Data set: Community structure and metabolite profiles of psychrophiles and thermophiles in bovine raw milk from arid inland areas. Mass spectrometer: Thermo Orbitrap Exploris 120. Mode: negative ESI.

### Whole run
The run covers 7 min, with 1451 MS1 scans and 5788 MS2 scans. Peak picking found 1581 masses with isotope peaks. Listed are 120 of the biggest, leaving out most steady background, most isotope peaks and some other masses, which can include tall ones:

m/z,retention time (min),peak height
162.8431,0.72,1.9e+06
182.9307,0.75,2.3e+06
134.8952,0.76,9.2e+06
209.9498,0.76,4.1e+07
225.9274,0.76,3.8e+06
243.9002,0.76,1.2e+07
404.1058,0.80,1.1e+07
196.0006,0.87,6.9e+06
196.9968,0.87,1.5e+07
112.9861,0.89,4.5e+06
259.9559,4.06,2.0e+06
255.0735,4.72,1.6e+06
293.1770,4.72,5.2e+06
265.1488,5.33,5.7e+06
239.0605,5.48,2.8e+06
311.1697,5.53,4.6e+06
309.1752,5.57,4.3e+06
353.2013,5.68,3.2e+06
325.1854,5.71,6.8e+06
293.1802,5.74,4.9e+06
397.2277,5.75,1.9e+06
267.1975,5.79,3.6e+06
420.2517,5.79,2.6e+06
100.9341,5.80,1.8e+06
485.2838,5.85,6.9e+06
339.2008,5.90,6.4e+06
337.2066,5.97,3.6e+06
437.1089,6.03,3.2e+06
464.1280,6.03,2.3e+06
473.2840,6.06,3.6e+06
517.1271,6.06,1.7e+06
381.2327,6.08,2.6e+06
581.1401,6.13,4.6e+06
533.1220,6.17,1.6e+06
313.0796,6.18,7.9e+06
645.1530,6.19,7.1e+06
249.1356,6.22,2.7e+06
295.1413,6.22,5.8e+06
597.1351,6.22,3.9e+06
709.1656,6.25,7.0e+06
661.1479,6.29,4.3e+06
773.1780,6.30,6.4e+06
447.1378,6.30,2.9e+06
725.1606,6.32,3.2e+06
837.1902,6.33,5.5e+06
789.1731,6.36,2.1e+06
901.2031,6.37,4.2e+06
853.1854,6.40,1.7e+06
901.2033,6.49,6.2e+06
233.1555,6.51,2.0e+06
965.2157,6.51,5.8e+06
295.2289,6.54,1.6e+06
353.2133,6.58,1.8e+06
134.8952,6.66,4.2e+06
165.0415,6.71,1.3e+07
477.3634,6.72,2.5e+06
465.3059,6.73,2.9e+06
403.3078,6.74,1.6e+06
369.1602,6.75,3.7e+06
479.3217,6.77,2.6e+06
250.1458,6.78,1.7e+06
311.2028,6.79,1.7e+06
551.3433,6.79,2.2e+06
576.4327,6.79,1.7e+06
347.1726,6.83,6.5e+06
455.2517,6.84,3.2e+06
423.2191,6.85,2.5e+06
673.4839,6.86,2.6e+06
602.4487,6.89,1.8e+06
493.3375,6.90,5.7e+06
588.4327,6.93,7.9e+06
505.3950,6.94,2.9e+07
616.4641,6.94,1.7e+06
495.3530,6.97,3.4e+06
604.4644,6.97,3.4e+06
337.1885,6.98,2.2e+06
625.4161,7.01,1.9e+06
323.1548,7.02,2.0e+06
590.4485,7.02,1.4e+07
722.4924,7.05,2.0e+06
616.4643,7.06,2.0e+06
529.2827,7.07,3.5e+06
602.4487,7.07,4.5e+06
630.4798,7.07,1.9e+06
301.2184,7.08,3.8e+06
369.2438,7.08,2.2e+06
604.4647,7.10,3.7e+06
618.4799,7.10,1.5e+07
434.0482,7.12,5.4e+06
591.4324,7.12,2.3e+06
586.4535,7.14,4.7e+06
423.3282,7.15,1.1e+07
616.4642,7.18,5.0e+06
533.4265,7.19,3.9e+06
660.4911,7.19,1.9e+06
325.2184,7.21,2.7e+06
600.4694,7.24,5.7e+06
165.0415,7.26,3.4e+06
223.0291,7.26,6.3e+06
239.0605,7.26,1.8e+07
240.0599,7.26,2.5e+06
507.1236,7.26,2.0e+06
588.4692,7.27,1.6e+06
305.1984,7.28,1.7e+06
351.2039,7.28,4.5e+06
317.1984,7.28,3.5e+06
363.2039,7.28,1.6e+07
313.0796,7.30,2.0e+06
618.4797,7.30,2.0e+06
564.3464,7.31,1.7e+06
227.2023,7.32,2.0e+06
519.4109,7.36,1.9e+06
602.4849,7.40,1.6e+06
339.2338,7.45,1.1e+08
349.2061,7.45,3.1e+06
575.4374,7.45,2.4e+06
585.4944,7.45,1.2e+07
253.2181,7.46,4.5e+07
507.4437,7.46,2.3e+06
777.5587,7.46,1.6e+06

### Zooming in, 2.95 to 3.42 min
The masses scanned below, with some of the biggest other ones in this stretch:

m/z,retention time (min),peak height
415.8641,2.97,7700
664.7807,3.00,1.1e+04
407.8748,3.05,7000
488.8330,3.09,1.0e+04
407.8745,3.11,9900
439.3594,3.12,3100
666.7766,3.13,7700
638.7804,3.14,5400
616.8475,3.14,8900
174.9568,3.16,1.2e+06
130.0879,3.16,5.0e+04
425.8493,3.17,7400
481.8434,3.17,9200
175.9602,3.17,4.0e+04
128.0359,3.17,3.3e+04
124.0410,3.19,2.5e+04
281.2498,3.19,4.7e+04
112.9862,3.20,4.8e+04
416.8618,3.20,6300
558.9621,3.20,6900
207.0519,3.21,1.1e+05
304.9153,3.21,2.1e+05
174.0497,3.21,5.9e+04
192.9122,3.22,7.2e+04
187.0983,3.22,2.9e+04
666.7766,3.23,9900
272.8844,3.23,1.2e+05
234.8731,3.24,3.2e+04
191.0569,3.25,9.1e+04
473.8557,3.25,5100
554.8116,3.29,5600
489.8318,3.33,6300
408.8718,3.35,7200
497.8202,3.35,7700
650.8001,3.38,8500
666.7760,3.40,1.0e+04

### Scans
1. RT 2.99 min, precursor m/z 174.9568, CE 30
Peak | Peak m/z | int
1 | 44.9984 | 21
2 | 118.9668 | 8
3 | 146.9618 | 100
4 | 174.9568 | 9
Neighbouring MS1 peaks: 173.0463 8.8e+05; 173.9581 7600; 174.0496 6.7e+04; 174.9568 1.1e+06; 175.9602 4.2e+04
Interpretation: Likely inorganic or metal-containing ion.

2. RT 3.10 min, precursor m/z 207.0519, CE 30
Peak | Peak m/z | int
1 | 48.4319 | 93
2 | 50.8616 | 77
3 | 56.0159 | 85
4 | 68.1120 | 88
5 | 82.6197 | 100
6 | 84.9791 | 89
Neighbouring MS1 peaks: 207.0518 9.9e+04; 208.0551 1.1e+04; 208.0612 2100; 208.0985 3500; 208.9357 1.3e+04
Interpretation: Composition C7H11O7-; not identified further. A better scan would help confirm this. Much of the strong signal is not assigned to this ion.

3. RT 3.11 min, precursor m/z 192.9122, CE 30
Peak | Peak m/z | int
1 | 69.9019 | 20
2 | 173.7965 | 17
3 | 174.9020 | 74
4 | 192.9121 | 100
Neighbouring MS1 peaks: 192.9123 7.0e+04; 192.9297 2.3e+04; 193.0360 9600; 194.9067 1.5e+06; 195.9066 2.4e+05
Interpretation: Likely inorganic or metal-containing ion. A better scan would help confirm this.

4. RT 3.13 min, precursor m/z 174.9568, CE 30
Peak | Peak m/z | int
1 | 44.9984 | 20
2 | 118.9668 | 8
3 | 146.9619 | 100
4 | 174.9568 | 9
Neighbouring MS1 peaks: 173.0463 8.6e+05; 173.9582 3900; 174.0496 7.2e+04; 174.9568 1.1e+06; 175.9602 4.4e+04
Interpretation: Likely inorganic or metal-containing ion.

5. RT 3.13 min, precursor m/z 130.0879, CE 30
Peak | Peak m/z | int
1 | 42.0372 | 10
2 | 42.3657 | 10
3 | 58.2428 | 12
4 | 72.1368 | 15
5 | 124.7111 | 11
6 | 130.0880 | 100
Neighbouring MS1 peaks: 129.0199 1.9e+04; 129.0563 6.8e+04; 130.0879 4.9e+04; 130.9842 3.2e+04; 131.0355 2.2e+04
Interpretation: Composition C6H12NO2-; not identified further. A better scan would help confirm this.

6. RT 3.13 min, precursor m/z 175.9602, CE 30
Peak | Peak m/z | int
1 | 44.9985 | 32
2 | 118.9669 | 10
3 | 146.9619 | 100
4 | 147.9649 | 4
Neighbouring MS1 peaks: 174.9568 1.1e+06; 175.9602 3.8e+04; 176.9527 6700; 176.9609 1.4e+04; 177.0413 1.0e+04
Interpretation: Likely inorganic or metal-containing ion.

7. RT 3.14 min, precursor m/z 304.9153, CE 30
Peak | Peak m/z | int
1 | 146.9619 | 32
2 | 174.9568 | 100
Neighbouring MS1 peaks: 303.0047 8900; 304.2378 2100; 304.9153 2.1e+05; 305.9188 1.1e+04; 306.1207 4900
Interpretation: Likely inorganic or metal-containing ion.

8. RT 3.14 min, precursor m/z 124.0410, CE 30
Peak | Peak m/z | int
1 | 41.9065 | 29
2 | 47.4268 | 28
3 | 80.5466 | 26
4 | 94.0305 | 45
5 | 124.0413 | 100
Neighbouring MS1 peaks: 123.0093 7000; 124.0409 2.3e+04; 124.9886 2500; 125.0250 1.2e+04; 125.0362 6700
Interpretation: Losses from the precursor: CH2O to 94.0305. Composition C6H6NO2-; not identified further. A better scan would help confirm this.

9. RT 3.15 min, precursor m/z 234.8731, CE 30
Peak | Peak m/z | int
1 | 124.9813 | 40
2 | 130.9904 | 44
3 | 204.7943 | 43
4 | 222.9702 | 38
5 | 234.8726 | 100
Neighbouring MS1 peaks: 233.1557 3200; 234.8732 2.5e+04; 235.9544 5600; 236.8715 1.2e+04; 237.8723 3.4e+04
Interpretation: Likely inorganic or metal-containing ion.

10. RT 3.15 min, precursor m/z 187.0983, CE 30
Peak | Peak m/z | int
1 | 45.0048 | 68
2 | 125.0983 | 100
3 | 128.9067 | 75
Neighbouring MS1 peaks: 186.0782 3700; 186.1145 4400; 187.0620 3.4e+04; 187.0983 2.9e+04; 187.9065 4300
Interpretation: C9H15O4-; most likely C9H16O4 as [M-H]-. No structure assigned. The spectrum may be mixed.

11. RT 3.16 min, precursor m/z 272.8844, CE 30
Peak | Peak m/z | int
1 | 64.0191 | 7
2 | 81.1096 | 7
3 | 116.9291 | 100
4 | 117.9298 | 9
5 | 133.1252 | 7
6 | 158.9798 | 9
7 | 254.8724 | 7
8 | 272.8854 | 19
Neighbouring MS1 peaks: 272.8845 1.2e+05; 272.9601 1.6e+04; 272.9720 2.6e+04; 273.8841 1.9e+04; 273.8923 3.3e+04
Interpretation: Likely inorganic or metal-containing ion.

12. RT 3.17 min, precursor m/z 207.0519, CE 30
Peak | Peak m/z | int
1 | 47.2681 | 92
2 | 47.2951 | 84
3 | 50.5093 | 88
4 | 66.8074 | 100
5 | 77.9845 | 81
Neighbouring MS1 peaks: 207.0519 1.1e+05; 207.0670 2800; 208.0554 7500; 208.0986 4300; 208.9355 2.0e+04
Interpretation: Composition C7H11O7-; not identified further. A better scan would help confirm this. Much of the strong signal is not assigned to this ion.

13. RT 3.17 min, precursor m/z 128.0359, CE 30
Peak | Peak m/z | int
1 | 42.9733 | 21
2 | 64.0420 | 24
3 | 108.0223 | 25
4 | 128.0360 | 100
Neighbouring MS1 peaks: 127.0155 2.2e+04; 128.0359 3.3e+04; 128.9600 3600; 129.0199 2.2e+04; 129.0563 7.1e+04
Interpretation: Tentative composition C5H6NO3-.

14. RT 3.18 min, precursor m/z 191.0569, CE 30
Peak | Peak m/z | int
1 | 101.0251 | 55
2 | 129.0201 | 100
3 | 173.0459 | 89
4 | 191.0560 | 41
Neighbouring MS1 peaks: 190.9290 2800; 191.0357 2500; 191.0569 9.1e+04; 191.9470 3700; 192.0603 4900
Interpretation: Assigned product ions: 173.0459 C7H9O5-, 129.0201 C5H5O4-, 101.0251 C4H5O3-. Composition C7H11O6-; not identified further.

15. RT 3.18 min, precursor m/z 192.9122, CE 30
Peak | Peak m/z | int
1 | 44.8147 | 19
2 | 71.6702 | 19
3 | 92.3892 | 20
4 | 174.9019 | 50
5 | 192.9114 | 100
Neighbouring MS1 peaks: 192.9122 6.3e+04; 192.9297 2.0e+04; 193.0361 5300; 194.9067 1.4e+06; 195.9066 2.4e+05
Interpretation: Likely inorganic or metal-containing ion. A better scan would help confirm this.

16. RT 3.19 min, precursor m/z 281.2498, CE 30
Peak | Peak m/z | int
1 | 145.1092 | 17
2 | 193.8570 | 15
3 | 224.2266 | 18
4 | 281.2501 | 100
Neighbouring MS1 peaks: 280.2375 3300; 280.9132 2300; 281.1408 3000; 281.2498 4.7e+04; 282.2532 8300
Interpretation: Tentative composition C18H33O2-.

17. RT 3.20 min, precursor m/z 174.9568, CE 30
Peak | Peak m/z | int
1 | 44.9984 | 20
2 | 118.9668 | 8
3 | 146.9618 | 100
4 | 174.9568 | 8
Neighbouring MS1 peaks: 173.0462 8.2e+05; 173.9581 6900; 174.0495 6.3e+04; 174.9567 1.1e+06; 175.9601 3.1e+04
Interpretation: Likely inorganic or metal-containing ion.

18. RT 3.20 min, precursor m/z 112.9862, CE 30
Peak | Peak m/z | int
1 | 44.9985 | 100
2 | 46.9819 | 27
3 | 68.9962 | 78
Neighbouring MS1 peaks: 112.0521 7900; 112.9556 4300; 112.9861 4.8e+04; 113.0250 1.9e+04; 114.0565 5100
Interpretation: Losses from the precursor: CO2 to 68.9962. Composition C2F3O2-; not identified further. Much of the strong signal is not assigned to this ion.

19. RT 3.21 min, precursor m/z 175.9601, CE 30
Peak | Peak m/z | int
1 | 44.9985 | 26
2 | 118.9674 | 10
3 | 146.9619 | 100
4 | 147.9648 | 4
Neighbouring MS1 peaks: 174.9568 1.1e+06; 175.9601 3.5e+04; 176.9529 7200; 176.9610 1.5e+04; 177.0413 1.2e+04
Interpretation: Likely inorganic or metal-containing ion.

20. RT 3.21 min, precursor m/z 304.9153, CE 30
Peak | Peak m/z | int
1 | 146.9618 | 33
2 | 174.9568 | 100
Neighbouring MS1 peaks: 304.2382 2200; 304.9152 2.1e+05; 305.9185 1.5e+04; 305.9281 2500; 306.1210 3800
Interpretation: Likely inorganic or metal-containing ion. A better scan would help confirm this.

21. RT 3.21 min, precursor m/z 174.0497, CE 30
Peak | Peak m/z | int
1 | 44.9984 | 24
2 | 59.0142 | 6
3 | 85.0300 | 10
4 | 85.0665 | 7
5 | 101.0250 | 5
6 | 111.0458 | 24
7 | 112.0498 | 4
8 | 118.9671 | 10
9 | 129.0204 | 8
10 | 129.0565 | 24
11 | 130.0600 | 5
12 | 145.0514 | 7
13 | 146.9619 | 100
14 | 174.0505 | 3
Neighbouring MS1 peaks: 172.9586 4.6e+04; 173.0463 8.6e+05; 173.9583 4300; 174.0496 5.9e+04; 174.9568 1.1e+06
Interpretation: Composition C7H9O5-; not identified further. The selected precursor is its M+1 isotope peak.

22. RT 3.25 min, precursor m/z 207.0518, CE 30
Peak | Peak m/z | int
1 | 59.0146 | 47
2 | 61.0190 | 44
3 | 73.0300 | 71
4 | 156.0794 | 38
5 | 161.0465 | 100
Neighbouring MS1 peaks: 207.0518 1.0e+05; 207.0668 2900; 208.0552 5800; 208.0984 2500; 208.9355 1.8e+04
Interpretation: Assigned product ions: 161.0465 C6H9O5-, 73.0300 C3H5O2-, 59.0146 C2H3O2-. Composition C7H11O7-; not identified further.

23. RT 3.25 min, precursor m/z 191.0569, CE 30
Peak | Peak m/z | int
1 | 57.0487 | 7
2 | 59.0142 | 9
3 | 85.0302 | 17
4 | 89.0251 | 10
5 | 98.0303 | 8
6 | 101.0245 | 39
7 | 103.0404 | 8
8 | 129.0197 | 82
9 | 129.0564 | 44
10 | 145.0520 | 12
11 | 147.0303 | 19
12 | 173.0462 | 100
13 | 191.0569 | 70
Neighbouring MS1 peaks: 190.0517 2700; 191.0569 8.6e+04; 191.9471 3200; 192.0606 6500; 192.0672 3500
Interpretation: Assigned product ions: 173.0462 C7H9O5-, 129.0564 C6H9O3-, 129.0197 C5H5O4-. Composition C7H11O6-; not identified further.

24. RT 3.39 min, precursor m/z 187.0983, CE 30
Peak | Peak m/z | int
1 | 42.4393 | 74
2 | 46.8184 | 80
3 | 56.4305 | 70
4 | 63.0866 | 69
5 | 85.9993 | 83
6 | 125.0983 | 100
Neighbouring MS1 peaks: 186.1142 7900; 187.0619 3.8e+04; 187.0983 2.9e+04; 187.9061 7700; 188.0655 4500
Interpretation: C9H15O4-; most likely C9H16O4 as [M-H]-. No structure assigned. Much of the strong signal is not assigned to this ion. The spectrum may be mixed.

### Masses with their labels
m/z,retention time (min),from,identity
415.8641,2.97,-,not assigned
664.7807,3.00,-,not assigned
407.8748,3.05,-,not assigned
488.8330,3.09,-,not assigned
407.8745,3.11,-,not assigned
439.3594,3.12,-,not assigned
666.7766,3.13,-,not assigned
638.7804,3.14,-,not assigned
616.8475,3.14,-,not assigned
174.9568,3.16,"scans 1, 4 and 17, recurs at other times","probably an inorganic or metal-containing ion (perhaps background, or a peak's tail)"
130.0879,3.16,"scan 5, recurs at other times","probably C6H12NO2- (perhaps background, or a peak's tail)"
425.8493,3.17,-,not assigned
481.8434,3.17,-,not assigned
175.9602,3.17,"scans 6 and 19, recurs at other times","probably an inorganic or metal-containing ion (perhaps background, or a peak's tail)"
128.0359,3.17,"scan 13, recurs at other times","tentatively C5H6NO3- (perhaps background, or a peak's tail)"
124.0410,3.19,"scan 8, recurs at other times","probably C6H6NO2- (perhaps background, or a peak's tail)"
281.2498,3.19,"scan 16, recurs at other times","tentatively C18H33O2- (perhaps background, or a peak's tail)"
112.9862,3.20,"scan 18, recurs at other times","probably C2F3O2- (the spectrum may be mixed) (perhaps background, or a peak's tail)"
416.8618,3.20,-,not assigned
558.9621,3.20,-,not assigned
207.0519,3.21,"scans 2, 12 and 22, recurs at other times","probably C7H11O7- (the spectrum may be mixed) (perhaps background, or a peak's tail)"
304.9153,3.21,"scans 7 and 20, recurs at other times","probably an inorganic or metal-containing ion (perhaps background, or a peak's tail)"
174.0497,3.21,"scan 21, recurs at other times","perhaps an isotope peak of C7H9O5- (perhaps background, or a peak's tail)"
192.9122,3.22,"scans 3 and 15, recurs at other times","probably an inorganic or metal-containing ion (perhaps background, or a peak's tail)"
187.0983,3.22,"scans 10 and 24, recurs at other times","probably C9H16O4 [M-H]- (the spectrum may be mixed) (perhaps background, or a peak's tail)"
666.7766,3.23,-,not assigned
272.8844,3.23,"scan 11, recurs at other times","probably an inorganic or metal-containing ion (perhaps background, or a peak's tail)"
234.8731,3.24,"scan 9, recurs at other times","probably an inorganic or metal-containing ion (perhaps background, or a peak's tail)"
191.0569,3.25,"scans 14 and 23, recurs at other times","C7H11O6- (perhaps background, or a peak's tail)"
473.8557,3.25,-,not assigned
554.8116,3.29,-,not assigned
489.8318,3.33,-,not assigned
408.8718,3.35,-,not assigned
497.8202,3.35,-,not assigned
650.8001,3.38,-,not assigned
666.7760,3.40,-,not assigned